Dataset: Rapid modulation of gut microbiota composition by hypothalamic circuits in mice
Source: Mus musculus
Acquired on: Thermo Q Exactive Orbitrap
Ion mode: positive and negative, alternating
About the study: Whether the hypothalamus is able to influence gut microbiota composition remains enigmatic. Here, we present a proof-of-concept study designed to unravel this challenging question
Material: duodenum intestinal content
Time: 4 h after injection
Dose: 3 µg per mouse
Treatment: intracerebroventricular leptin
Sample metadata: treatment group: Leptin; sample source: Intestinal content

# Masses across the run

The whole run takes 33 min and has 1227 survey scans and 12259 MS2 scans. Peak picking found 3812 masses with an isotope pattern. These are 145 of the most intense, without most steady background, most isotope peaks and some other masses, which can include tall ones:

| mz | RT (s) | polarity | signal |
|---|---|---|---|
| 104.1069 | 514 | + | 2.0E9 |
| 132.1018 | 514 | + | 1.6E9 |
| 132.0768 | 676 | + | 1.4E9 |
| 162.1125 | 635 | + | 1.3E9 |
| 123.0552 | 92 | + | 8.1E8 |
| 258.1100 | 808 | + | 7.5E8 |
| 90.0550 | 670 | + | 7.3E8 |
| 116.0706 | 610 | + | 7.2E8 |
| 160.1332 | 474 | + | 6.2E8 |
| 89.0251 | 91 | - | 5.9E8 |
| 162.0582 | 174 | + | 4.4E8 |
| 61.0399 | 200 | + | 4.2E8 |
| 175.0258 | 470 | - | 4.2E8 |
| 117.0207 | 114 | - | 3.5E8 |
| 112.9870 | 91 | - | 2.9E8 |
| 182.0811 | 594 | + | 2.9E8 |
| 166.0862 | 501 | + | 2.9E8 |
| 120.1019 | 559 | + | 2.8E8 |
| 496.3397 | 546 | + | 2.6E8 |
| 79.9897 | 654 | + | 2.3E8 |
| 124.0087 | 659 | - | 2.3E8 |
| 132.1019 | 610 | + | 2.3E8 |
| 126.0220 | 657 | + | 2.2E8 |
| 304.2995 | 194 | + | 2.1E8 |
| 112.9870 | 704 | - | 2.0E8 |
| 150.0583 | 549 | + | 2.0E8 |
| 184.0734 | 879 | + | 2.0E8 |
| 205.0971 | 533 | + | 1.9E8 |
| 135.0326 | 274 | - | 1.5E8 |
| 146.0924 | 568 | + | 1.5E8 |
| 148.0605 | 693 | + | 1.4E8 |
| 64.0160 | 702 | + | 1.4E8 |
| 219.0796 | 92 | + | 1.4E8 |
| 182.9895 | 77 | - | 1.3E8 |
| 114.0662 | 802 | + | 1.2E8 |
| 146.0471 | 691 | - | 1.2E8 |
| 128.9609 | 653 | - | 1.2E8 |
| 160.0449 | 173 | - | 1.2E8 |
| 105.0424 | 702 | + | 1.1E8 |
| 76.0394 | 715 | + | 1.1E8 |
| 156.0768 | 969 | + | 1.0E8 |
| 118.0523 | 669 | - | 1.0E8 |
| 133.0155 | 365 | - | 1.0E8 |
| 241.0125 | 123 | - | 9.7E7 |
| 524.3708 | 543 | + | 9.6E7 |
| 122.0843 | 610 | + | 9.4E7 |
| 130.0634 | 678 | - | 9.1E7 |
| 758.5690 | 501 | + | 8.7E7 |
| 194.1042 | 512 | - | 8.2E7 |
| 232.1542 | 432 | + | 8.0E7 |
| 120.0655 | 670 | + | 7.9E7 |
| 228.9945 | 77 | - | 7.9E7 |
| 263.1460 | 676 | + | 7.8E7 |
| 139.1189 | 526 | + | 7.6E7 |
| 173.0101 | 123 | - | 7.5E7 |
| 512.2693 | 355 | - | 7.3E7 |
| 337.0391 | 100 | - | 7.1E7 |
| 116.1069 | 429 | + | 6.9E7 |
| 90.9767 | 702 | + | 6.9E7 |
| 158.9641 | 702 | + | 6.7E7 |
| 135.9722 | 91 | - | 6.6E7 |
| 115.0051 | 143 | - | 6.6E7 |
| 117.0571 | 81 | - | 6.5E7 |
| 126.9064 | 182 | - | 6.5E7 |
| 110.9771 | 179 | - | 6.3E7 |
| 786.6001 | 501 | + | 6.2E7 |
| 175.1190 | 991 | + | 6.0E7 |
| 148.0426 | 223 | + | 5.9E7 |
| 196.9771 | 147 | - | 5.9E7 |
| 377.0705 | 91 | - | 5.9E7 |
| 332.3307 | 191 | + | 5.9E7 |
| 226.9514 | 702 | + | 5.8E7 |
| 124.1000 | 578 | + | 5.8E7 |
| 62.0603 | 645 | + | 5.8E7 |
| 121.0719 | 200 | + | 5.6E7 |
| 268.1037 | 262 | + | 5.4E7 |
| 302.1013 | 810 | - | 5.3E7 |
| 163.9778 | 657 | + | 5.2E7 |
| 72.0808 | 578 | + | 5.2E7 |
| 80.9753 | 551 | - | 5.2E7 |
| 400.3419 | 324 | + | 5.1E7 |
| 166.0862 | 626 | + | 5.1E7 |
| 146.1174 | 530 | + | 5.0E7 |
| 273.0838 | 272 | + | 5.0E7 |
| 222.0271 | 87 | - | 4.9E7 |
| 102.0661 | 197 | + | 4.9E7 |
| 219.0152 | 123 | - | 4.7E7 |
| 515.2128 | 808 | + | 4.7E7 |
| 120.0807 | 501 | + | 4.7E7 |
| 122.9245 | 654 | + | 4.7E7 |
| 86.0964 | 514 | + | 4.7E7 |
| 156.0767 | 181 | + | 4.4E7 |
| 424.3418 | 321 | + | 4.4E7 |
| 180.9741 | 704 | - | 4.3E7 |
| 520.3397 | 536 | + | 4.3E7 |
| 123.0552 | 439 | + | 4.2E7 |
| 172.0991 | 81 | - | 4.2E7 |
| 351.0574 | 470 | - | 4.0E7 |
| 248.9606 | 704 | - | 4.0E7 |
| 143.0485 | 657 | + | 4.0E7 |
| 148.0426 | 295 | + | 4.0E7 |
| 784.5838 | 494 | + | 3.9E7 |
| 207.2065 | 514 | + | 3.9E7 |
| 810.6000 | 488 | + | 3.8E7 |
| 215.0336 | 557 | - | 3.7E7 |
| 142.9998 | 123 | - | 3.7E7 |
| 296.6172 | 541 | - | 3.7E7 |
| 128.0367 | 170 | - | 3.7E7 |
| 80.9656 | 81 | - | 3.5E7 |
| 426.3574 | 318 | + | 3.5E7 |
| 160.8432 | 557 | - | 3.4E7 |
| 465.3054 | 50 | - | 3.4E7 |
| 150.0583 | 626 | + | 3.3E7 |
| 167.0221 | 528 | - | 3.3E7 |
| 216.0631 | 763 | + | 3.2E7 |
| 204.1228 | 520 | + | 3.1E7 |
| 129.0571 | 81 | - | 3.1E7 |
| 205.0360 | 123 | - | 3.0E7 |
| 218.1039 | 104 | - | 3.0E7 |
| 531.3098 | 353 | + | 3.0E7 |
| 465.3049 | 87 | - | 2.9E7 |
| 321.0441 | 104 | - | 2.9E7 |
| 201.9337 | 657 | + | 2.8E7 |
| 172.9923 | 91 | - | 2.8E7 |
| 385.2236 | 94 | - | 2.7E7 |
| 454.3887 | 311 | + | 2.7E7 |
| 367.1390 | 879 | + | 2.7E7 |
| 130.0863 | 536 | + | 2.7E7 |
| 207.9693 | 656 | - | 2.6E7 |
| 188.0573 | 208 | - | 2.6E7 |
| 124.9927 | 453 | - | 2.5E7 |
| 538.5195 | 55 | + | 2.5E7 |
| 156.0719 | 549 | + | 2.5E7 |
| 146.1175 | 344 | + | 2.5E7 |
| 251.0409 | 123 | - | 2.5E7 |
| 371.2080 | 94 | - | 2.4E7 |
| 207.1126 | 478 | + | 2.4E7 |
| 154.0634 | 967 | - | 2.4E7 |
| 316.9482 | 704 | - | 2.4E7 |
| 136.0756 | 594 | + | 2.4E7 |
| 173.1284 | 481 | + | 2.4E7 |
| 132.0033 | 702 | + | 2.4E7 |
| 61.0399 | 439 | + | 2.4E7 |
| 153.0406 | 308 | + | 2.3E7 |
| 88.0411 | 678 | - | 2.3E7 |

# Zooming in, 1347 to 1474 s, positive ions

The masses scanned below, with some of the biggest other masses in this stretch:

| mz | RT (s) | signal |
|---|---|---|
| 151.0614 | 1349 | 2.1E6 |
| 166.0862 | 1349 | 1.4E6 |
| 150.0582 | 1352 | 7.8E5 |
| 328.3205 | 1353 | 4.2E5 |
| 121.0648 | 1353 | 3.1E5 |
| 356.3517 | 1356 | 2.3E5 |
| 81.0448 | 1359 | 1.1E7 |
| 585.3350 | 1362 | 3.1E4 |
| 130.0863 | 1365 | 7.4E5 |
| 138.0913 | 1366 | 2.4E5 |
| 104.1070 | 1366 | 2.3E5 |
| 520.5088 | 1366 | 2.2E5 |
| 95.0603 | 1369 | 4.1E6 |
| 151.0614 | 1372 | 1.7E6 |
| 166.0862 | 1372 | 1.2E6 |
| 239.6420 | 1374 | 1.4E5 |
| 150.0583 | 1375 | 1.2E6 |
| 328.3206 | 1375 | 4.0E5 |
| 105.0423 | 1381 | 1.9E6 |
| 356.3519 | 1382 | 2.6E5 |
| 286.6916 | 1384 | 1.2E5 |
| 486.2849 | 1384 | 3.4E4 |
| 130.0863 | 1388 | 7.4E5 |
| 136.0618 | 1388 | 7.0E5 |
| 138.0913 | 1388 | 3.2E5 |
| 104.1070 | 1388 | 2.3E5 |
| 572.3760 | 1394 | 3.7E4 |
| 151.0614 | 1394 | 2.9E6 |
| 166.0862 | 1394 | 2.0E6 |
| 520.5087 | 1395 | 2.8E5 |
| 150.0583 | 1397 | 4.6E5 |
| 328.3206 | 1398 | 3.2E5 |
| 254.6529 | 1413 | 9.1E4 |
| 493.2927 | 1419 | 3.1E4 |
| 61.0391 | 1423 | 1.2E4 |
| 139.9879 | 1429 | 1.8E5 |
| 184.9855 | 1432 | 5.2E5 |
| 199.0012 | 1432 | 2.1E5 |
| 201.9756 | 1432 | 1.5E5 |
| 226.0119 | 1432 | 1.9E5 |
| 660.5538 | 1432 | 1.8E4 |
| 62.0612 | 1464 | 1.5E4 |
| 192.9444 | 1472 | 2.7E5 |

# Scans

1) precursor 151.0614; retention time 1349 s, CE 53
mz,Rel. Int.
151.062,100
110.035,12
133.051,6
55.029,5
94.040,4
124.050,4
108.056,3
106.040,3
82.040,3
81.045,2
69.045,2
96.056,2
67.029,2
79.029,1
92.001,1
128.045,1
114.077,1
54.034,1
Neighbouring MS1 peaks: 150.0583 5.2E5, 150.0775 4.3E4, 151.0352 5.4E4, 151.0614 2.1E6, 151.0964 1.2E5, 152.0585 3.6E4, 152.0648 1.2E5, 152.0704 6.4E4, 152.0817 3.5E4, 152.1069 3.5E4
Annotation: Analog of Hypoxanthine (O=c1[nH]cnc2[nH]cnc12); mass difference +14.0157, +CH2. So [M+H]+ of C6H6N4O. The formula is firmer than the structure.
Fragment ions: 151.062 C6H7N4O+ precursor | 133.051 C6H5N4+ loss of H2O | 124.050 C5H6N3O+ loss of HCN | 110.035 C4H4N3O+ loss of C2H3N | 108.056 C5H6N3+ loss of HNCO | 106.040 C5H4N3+ loss of CH3NO | 96.056 C4H6N3+ loss of C2HNO | 94.040 C4H4N3+ loss of C2H3NO | 82.040 C3H4N3+ loss of C3H3NO | 81.045 C4H5N2+ loss of C2H2N2O | 79.029 C4H3N2+ loss of C2H4N2O | 69.045 C3H5N2+ loss of C3H2N2O | 67.029 C3H3N2+ loss of C3H4N2O | 55.029 C2H3N2+ loss of C4H4N2O | 54.034 C3H4N+ loss of C3H3N3O

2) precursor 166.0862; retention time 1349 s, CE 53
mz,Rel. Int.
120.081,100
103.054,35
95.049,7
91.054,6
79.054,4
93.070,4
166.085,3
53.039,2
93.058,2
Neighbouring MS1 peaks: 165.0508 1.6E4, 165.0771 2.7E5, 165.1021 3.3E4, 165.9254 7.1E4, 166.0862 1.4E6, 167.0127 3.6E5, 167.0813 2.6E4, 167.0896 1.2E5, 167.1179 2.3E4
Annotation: [M+H]+, C9H11NO2, NC(Cc1ccccc1)C(=O)O, Phenylalanine [level 2]. (Organic acids and derivatives > Carboxylic acids and derivatives).
Fragment ions: 166.085 C9H12NO2+ precursor | 120.081 C8H10N+ phenylalanine immonium | 103.054 C8H7+ loss of CH5NO2 | 95.049 C6H7O+ loss of C3H5NO | 93.070 C7H9+ loss of C2H3NO2 | 91.054 C7H7+ benzyl/tropylium | 79.054 C6H7+ loss of C3H5NO2 | 53.039 C4H5+

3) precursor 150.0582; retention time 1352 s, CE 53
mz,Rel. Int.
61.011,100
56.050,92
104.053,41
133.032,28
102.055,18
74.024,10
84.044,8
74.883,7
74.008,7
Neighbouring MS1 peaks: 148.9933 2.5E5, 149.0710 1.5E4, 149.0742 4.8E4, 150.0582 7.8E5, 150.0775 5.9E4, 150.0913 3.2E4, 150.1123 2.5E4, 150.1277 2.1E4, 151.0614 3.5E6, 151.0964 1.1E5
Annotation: C5H11NO2S, seen as [M+H]+. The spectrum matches Methionine, CSCCC(N)C(=O)O (MSI level 2). Belongs to Organic acids and derivatives > Carboxylic acids and derivatives.
Fragment ions: 133.032 C5H9O2S+ loss of NH3 | 104.053 C4H10NS+ loss of CH2O2 | 102.055 C4H8NO2+ loss of CH4S | 61.011 C2H5S+ loss of C3H7NO2 | 56.050 C3H6N+ loss of C2H6O2S

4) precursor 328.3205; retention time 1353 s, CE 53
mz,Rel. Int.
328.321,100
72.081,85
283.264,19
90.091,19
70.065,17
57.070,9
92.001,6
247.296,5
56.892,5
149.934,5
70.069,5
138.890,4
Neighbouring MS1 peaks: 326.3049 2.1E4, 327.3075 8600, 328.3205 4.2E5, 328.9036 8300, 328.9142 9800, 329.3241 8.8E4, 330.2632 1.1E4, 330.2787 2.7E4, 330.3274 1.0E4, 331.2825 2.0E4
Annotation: Ion C20H42NO2+, likely [M+H]+ of C20H41NO2; structure open. Class: Fatty Acyls.
Structure candidates for C20H41NO2 [M+H]+, most likely first: 2-(dimethylamino)ethyl hexadecanoate, CCCCCCCCCCCCCCCC(=O)OCCN(C)C 16% | 1-(dimethylamino)ethyl hexadecanoate, CCCCCCCCCCCCCCCC(=O)OC(C)N(C)C 9% | other 75%
Fragment ions: 328.321 C20H42NO2+ precursor | 283.264 C18H35O2+ loss of C2H7N | 90.091 C4H12NO+ | 72.081 C4H10N+ | 70.065 C4H8N+ | 57.070 C4H9+

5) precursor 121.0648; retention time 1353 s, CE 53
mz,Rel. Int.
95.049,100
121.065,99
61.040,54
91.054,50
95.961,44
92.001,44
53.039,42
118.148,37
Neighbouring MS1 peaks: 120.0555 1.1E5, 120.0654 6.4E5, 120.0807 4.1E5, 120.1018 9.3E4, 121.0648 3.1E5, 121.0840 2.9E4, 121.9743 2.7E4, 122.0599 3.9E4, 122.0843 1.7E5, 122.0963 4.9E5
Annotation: Ion formula C8H9O+; adduct and structure open.
Fragment ions: 121.065 C8H9O+ precursor | 95.049 C6H7O+ loss of C2H2 | 91.054 C7H7+ loss of CH2O | 53.039 C4H5+ loss of C4H4O

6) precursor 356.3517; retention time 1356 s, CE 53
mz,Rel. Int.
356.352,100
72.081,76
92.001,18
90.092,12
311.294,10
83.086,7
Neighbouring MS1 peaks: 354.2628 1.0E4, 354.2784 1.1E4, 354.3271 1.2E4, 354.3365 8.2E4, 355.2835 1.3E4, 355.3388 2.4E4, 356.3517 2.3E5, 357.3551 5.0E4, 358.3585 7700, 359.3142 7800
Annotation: Ion C22H46NO2+, likely [M+H]+ of C22H45NO2; structure open. Class: Fatty Acyls.
Structure candidates for C22H45NO2 [M+H]+, most likely first: 2-(dimethylamino)ethyl octadecanoate, CCCCCCCCCCCCCCCCCC(=O)OCCN(C)C 22% | 1-(dimethylamino)ethyl octadecanoate, CCCCCCCCCCCCCCCCCC(=O)OC(C)N(C)C 10% | other 68%
Fragment ions: 356.352 C22H46NO2+ precursor | 311.294 C20H39O2+ loss of C2H7N | 90.092 C4H12NO+ | 83.086 C6H11+ | 72.081 C4H10N+

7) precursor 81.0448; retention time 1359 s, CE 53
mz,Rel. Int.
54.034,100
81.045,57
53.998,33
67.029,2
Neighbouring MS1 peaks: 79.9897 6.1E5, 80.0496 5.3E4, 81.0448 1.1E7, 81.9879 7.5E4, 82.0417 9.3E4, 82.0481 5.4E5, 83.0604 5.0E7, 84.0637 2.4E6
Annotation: Ion C4H5N2+, likely [M+H]+ of C4H4N2; structure open.
Fragment ions: 81.045 C4H5N2+ precursor | 54.034 C3H4N+ loss of HCN

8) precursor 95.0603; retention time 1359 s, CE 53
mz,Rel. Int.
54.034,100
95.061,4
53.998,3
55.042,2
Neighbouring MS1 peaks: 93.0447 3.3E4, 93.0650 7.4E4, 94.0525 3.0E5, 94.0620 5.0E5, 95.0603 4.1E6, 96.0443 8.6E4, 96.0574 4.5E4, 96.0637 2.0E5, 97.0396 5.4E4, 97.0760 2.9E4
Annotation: Ion formula C5H7N2+; adduct and structure open.
Fragment ions: 95.061 C5H7N2+ precursor | 54.034 C3H4N+ loss of C2H3N

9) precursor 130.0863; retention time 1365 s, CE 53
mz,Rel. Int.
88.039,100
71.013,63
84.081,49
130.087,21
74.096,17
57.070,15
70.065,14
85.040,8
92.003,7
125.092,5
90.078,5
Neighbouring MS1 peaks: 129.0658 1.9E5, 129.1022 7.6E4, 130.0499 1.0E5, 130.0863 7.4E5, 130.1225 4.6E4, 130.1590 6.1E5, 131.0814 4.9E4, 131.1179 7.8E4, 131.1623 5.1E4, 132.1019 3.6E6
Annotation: Ion C6H12NO2+, likely [M+H]+ of C6H11NO2; structure open.
Structure candidates for C6H11NO2 [M+H]+, most likely first: CC(C)NC(=O)C=CO (in silico) 9% | 3-propoxyprop-2-enamide, CCCOC=CC(N)=O 3% | 3-hydroxy-N-propylprop-2-enamide, CCCNC(=O)C=CO 3% | other 85%
Fragment ions: 130.087 C6H12NO2+ precursor | 88.039 C3H6NO2+ loss of C3H6 | 84.081 C5H10N+ loss of CH2O2 | 74.096 C4H12N+ loss of C2O2 | 71.013 C3H3O2+ loss of C3H9N | 70.065 C4H8N+ loss of C2H4O2 | 57.070 C4H9+ loss of C2H3NO2

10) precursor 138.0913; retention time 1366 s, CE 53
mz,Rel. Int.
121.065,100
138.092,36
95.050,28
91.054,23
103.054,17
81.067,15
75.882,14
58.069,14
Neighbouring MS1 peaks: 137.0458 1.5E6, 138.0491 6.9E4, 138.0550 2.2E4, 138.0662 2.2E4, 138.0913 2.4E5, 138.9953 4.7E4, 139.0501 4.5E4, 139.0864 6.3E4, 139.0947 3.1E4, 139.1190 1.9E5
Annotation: Ion formula C8H12NO+; adduct and structure open. Class: Benzene and substituted derivatives.
Fragment ions: 138.092 C8H12NO+ precursor | 121.065 C8H9O+ loss of NH3 | 103.054 C8H7+ loss of H2O + NH3 | 95.050 C6H7O+ loss of C2H5N | 91.054 C7H7+ loss of CH5NO

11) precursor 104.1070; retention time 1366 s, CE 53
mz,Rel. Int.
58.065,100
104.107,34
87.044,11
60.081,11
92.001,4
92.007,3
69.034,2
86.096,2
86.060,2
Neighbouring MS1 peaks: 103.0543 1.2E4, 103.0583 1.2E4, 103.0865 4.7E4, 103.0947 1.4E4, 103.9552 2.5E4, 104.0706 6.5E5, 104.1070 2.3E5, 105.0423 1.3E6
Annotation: Ion formula C5H14NO+; adduct and structure open. Class: Organonitrogen compounds.
Fragment ions: 104.107 C5H14NO+ precursor | 60.081 C3H10N+ loss of C2H4O | 58.065 C3H8N+ loss of C2H6O

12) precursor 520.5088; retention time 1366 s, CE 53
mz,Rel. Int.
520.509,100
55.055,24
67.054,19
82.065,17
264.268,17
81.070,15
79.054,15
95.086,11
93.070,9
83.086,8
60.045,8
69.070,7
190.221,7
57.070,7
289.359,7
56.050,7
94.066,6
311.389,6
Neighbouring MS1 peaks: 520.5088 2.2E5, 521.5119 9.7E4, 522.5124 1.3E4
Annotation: [M+H-H2O]+ of Cer 18:1;O2/16:0, C34H67NO3 (rule-based lipid annotation). Double-bond positions are not determined.
Fragment ions: 520.509 C34H66NO2+ precursor | 95.086 C7H11+ | 94.066 C6H8N+ | 93.070 C7H9+ | 83.086 C6H11+ | 82.065 C5H8N+ | 81.070 C6H9+ | 79.054 C6H7+ | 69.070 C5H9+ | 67.054 C5H7+ | 60.045 C2H6NO+ | 57.070 C4H9+ | 56.050 C3H6N+ | 55.055 C4H7+

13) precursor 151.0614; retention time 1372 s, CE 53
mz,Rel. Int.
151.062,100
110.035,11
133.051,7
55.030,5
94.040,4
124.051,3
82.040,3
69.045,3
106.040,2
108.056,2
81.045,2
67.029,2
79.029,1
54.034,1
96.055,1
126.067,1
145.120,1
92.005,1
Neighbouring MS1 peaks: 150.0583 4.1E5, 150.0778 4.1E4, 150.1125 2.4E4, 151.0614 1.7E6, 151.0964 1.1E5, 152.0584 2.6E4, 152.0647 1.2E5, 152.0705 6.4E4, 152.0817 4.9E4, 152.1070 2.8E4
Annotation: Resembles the [M+H]+ spectrum of Hypoxanthine (O=c1[nH]cnc2[nH]cnc12, m/z 137.0458); the precursor differs by +CH2. That gives C6H6N4O ([M+H]+). Treat the relationship as a lead only.
Fragment ions: 151.062 C6H7N4O+ precursor | 133.051 C6H5N4+ loss of H2O | 124.051 C5H6N3O+ loss of HCN | 110.035 C4H4N3O+ loss of C2H3N | 108.056 C5H6N3+ loss of HNCO | 106.040 C5H4N3+ loss of CH3NO | 96.055 C4H6N3+ loss of C2HNO | 94.040 C4H4N3+ loss of C2H3NO | 82.040 C3H4N3+ loss of C3H3NO | 81.045 C4H5N2+ loss of C2H2N2O | 79.029 C4H3N2+ loss of C2H4N2O | 69.045 C3H5N2+ loss of C3H2N2O | 67.029 C3H3N2+ loss of C3H4N2O | 55.030 C2H3N2+ loss of C4H4N2O | 54.034 C3H4N+ loss of C3H3N3O

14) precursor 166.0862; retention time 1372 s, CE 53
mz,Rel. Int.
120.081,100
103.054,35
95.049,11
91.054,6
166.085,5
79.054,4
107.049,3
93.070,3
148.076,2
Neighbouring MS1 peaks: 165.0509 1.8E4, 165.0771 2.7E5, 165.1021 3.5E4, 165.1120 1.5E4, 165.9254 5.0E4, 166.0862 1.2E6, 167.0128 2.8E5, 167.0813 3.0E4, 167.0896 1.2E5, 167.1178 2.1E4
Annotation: Level 2: Phenylalanine | C9H11NO2 | [M+H]+ | c1cccc(CC(N)C(=O)O)c1. Belongs to Organic acids and derivatives / Carboxylic acids and derivatives.
Fragment ions: 166.085 C9H12NO2+ precursor | 120.081 C8H10N+ phenylalanine immonium | 107.049 C7H7O+ loss of C2H5NO | 103.054 C8H7+ loss of CH5NO2 | 95.049 C6H7O+ loss of C3H5NO | 93.070 C7H9+ loss of C2H3NO2 | 91.054 C7H7+ benzyl/tropylium | 79.054 C6H7+ loss of C3H5NO2

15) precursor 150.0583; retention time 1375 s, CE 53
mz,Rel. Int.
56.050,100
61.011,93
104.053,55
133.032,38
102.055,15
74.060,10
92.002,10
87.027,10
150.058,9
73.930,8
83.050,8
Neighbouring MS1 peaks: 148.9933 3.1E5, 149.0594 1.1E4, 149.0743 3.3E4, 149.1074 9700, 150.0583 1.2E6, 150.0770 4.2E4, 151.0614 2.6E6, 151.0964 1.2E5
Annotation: Level 2: Methionine | C5H11NO2S | [M+H]+ | C(CC(N)C(=O)O)SC. Belongs to Organic acids and derivatives > Carboxylic acids and derivatives.
Fragment ions: 150.058 C5H12NO2S+ precursor | 133.032 C5H9O2S+ loss of NH3 | 104.053 C4H10NS+ loss of CH2O2 | 102.055 C4H8NO2+ loss of CH4S | 87.027 C4H7S+ loss of CH5NO2 | 61.011 C2H5S+ loss of C3H7NO2 | 56.050 C3H6N+ loss of C2H6O2S

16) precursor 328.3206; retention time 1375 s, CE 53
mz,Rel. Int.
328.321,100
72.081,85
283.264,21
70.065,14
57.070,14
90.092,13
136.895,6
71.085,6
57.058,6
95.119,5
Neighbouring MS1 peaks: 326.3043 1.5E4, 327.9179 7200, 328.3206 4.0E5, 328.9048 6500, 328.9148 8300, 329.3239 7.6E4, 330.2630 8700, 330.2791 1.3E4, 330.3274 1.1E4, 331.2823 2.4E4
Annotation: Ion C20H42NO2+, likely [M+H]+ of C20H41NO2; structure open. Class: Fatty Acyls.
Structure candidates for C20H41NO2 [M+H]+, most likely first: 2-(dimethylamino)ethyl hexadecanoate, CCCCCCCCCCCCCCCC(=O)OCCN(C)C 16% | 1-(dimethylamino)ethyl hexadecanoate, CCCCCCCCCCCCCCCC(=O)OC(C)N(C)C 9% | other 75%
Fragment ions: 328.321 C20H42NO2+ precursor | 283.264 C18H35O2+ loss of C2H7N | 90.092 C4H12NO+ | 72.081 C4H10N+ | 71.085 C5H11+ | 70.065 C4H8N+ | 57.070 C4H9+

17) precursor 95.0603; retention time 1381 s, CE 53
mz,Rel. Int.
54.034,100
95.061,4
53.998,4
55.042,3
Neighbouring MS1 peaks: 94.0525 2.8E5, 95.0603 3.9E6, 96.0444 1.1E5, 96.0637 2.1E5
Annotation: Ion formula C5H7N2+; adduct and structure open.
Fragment ions: 95.061 C5H7N2+ precursor | 54.034 C3H4N+ loss of C2H3N

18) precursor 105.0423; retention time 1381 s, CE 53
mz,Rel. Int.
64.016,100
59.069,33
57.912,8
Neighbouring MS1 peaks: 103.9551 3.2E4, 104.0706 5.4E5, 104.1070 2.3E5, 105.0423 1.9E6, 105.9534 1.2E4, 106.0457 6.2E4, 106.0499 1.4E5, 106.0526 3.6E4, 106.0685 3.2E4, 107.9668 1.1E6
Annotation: Ion formula C4H6N2Na+; adduct and structure open. Another ion of the same compound would help confirm this.
Fragment ions: 64.016 C2H3NNa+ loss of C2H3N

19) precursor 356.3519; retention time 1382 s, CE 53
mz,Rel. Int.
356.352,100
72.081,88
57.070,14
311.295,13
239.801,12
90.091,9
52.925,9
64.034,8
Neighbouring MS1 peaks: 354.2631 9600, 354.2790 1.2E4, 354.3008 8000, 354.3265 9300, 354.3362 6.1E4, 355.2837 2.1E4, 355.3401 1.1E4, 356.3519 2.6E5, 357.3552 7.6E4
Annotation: Ion C22H46NO2+, likely [M+H]+ of C22H45NO2; structure open. Class: Fatty Acyls.
Structure candidates for C22H45NO2 [M+H]+, most likely first: 2-(dimethylamino)ethyl octadecanoate, CCCCCCCCCCCCCCCCCC(=O)OCCN(C)C 28% | 1-(dimethylamino)ethyl octadecanoate, CCCCCCCCCCCCCCCCCC(=O)OC(C)N(C)C 4% | other 68%
Fragment ions: 356.352 C22H46NO2+ precursor | 311.295 C20H39O2+ loss of C2H7N | 90.091 C4H12NO+ | 72.081 C4H10N+ | 57.070 C4H9+

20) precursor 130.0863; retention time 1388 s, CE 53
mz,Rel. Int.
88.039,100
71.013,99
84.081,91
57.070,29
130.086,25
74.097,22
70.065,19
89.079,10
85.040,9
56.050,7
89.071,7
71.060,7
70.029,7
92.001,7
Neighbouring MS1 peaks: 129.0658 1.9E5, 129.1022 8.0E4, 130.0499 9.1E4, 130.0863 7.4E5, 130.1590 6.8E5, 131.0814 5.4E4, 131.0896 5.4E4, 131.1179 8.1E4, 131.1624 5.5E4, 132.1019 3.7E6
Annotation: Ion C6H12NO2+, likely [M+H]+ of C6H11NO2; structure open. Class: Carboxylic acids and derivatives.
Structure candidates for C6H11NO2 [M+H]+, most likely first: Pipecolic acid, O=C(O)C1CCCCN1 33% | 2-iminohexanoic acid, CCCCC(=N)C(=O)O 4% | other 63%
Fragment ions: 130.086 C6H12NO2+ precursor | 88.039 C3H6NO2+ loss of C3H6 | 84.081 C5H10N+ loss of CH2O2 | 74.097 C4H12N+ loss of C2O2 | 71.013 C3H3O2+ loss of C3H9N | 70.065 C4H8N+ loss of C2H4O2 | 70.029 C3H4NO+ loss of C3H8O | 57.070 C4H9+ loss of C2H3NO2 | 56.050 C3H6N+ loss of C3H6O2

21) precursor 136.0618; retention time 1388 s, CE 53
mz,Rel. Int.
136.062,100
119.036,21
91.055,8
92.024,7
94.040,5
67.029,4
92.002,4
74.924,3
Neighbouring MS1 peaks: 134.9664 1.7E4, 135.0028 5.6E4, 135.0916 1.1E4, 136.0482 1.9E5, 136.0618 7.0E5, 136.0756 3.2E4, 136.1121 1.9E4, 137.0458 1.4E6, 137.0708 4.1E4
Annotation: Ion formula C5H6N5+; adduct and structure open. Class: Imidazopyrimidines.
Fragment ions: 136.062 C5H6N5+ precursor | 119.036 C5H3N4+ loss of NH3 | 94.040 C4H4N3+ loss of CH2N2 | 92.024 C4H2N3+ loss of CH4N2 | 67.029 C3H3N2+ loss of C2H3N3

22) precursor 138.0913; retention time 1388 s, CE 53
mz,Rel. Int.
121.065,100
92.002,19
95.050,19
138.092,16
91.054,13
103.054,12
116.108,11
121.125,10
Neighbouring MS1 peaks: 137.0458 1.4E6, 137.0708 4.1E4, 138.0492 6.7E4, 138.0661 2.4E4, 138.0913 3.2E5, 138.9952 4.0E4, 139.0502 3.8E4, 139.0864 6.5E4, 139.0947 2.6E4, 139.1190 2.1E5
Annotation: Ion formula C8H12NO+; adduct and structure open. Class: Benzene and substituted derivatives.
Fragment ions: 138.092 C8H12NO+ precursor | 121.065 C8H9O+ loss of NH3 | 103.054 C8H7+ loss of H2O + NH3 | 95.050 C6H7O+ loss of C2H5N | 91.054 C7H7+ loss of CH5NO

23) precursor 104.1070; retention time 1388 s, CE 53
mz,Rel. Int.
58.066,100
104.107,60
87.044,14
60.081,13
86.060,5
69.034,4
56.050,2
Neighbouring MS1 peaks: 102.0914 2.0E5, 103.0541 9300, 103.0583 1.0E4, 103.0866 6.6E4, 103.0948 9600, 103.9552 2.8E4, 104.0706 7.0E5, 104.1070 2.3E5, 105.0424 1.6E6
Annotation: Ion formula C5H14NO+; adduct and structure open. Class: Organonitrogen compounds.
Fragment ions: 104.107 C5H14NO+ precursor | 60.081 C3H10N+ loss of C2H4O | 58.066 C3H8N+ loss of C2H6O

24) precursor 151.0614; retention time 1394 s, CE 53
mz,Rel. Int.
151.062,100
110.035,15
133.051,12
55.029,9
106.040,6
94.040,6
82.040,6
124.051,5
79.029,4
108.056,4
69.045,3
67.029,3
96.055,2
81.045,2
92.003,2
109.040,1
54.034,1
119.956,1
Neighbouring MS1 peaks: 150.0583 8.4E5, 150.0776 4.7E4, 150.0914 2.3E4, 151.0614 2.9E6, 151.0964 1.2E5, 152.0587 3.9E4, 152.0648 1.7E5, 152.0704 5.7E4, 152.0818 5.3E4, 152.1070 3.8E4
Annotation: Level 3: related to the [M+H]+ ion of Hypoxanthine, O=c1[nH]cnc2[nH]cnc12, with +CH2 (+14.0157 Da). Formula C6H6N4O, [M+H]+. The scaffold is a hypothesis.
Fragment ions: 151.062 C6H7N4O+ precursor | 133.051 C6H5N4+ loss of H2O | 124.051 C5H6N3O+ loss of HCN | 110.035 C4H4N3O+ loss of C2H3N | 108.056 C5H6N3+ loss of HNCO | 106.040 C5H4N3+ loss of CH3NO | 96.055 C4H6N3+ loss of C2HNO | 94.040 C4H4N3+ loss of C2H3NO | 82.040 C3H4N3+ loss of C3H3NO | 81.045 C4H5N2+ loss of C2H2N2O | 79.029 C4H3N2+ loss of C2H4N2O | 69.045 C3H5N2+ loss of C3H2N2O | 67.029 C3H3N2+ loss of C3H4N2O | 55.029 C2H3N2+ loss of C4H4N2O | 54.034 C3H4N+ loss of C3H3N3O

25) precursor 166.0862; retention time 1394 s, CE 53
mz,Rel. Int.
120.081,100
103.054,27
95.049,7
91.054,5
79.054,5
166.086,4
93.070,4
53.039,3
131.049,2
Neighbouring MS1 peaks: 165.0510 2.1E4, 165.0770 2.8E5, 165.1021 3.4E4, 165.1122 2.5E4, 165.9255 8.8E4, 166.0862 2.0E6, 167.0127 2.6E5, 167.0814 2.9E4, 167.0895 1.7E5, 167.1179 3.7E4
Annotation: [M+H]+ of Phenylalanine (C9H11NO2); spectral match. C(c1ccccc1)C(N)C(=O)O. Compound class: Organic acids and derivatives / Carboxylic acids and derivatives.
Fragment ions: 166.086 C9H12NO2+ precursor | 120.081 C8H10N+ phenylalanine immonium | 103.054 C8H7+ loss of CH5NO2 | 95.049 C6H7O+ loss of C3H5NO | 93.070 C7H9+ loss of C2H3NO2 | 91.054 C7H7+ benzyl/tropylium | 79.054 C6H7+ loss of C3H5NO2 | 53.039 C4H5+

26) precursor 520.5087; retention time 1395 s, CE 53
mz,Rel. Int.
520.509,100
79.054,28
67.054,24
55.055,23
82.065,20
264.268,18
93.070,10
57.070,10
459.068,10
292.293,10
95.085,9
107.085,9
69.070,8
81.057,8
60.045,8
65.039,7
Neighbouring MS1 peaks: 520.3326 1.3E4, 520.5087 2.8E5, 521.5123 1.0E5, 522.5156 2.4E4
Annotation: [M+H-H2O]+ of Cer 18:1;O2/16:0, C34H67NO3 (rule-based lipid annotation).
Fragment ions: 520.509 C34H66NO2+ precursor | 107.085 C8H11+ | 95.085 C7H11+ | 93.070 C7H9+ | 82.065 C5H8N+ | 79.054 C6H7+ | 69.070 C5H9+ | 67.054 C5H7+ | 65.039 C5H5+ | 60.045 C2H6NO+ | 57.070 C4H9+ | 55.055 C4H7+

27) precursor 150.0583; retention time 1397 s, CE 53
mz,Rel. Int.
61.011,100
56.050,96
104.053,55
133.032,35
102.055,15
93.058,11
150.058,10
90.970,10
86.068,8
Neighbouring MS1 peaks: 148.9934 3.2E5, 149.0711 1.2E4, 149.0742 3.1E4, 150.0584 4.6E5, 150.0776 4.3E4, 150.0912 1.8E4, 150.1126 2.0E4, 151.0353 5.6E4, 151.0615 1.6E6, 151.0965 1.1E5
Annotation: Methionine, C5H11NO2S, [M+H]+, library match (level 2). SMILES CSCCC(N)C(=O)O. Compound class: Organic acids and derivatives > Carboxylic acids and derivatives.
Fragment ions: 150.058 C5H12NO2S+ precursor | 133.032 C5H9O2S+ loss of NH3 | 104.053 C4H10NS+ loss of CH2O2 | 102.055 C4H8NO2+ loss of CH4S | 61.011 C2H5S+ loss of C3H7NO2 | 56.050 C3H6N+ loss of C2H6O2S

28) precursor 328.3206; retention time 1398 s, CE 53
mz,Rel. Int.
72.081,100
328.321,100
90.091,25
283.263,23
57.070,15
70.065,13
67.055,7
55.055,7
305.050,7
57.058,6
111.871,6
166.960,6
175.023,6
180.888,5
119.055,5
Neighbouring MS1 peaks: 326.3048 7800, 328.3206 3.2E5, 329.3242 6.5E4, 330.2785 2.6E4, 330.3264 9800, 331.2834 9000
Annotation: Ion C20H42NO2+, likely [M+H]+ of C20H41NO2; structure open. Class: Fatty Acyls.
Structure candidates for C20H41NO2 [M+H]+, most likely first: 2-(dimethylamino)ethyl hexadecanoate, CCCCCCCCCCCCCCCC(=O)OCCN(C)C 16% | 1-(dimethylamino)ethyl hexadecanoate, CCCCCCCCCCCCCCCC(=O)OC(C)N(C)C 9% | other 75%
Fragment ions: 328.321 C20H42NO2+ precursor | 283.263 C18H35O2+ loss of C2H7N | 90.091 C4H12NO+ | 72.081 C4H10N+ | 70.065 C4H8N+ | 67.055 C5H7+ | 57.070 C4H9+ | 55.055 C4H7+

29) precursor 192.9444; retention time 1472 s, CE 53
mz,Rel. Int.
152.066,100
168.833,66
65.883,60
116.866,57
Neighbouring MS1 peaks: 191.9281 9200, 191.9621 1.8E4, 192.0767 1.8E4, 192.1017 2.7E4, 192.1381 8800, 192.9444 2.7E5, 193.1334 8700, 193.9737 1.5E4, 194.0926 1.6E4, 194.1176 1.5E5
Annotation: Likely inorganic or metal-containing ion.

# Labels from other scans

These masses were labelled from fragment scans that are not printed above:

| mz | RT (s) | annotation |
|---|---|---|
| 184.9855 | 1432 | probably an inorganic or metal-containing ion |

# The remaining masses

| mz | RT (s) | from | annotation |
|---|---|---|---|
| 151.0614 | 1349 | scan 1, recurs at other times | probably C6H6N4O [M+H]+ (perhaps background, or a peak's tail) |
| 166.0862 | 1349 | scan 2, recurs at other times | putatively Phenylalanine, C9H11NO2 [M+H]+ (perhaps background, or a peak's tail) |
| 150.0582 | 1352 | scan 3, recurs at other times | putatively Methionine, C5H11NO2S [M+H]+ (perhaps background, or a peak's tail) |
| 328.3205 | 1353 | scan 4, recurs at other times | probably C20H41NO2 [M+H]+ (perhaps background, or a peak's tail) |
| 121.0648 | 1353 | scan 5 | C8H9O+ |
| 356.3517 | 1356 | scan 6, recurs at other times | probably C22H45NO2 [M+H]+ (perhaps background, or a peak's tail) |
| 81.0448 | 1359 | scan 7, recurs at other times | probably C4H4N2 [M+H]+ (perhaps background, or a peak's tail) |
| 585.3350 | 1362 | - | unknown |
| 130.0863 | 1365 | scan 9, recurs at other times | probably C6H11NO2 [M+H]+ (perhaps background, or a peak's tail) |
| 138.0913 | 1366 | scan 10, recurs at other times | C8H12NO+ (perhaps background, or a peak's tail) |
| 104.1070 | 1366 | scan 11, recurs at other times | C5H14NO+ (perhaps background, or a peak's tail) |
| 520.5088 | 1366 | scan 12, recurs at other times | Cer 18:1;O2/16:0, C34H67NO3 [M+H-H2O]+ (perhaps background, or a peak's tail) |
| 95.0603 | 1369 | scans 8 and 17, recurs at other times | C5H7N2+ (perhaps background, or a peak's tail) |
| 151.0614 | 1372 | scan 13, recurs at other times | probably C6H6N4O [M+H]+ (perhaps background, or a peak's tail) |
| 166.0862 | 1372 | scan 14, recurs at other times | putatively Phenylalanine, C9H11NO2 [M+H]+ (perhaps background, or a peak's tail) |
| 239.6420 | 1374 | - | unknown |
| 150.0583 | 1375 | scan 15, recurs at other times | putatively Methionine, C5H11NO2S [M+H]+ (perhaps background, or a peak's tail) |
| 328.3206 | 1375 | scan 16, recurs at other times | probably C20H41NO2 [M+H]+ (perhaps background, or a peak's tail) |
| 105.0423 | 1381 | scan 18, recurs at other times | probably C4H6N2Na+ (perhaps background, or a peak's tail) |
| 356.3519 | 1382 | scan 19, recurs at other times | probably C22H45NO2 [M+H]+ (perhaps background, or a peak's tail) |
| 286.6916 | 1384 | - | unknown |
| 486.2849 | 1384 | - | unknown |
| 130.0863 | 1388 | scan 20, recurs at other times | probably C6H11NO2 [M+H]+ (perhaps background, or a peak's tail) |
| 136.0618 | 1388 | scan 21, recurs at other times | C5H6N5+ (perhaps background, or a peak's tail) |
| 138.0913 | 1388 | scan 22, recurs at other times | C8H12NO+ (perhaps background, or a peak's tail) |
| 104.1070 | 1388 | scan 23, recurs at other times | C5H14NO+ (perhaps background, or a peak's tail) |
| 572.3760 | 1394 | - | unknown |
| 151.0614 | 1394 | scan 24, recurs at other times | probably C6H6N4O [M+H]+ (perhaps background, or a peak's tail) |
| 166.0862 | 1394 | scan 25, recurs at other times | putatively Phenylalanine, C9H11NO2 [M+H]+ (perhaps background, or a peak's tail) |
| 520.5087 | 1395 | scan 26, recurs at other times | Cer 18:1;O2/16:0, C34H67NO3 [M+H-H2O]+ (perhaps background, or a peak's tail) |
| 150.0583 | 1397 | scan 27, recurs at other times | putatively Methionine, C5H11NO2S [M+H]+ (perhaps background, or a peak's tail) |
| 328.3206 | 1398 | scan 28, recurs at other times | probably C20H41NO2 [M+H]+ (perhaps background, or a peak's tail) |
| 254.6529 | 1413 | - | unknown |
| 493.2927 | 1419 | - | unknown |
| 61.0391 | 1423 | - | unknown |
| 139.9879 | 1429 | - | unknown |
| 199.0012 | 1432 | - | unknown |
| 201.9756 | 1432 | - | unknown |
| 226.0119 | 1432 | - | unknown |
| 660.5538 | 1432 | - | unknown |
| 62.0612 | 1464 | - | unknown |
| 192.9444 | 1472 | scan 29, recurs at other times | probably an inorganic or metal-containing ion (perhaps background, or a peak's tail) |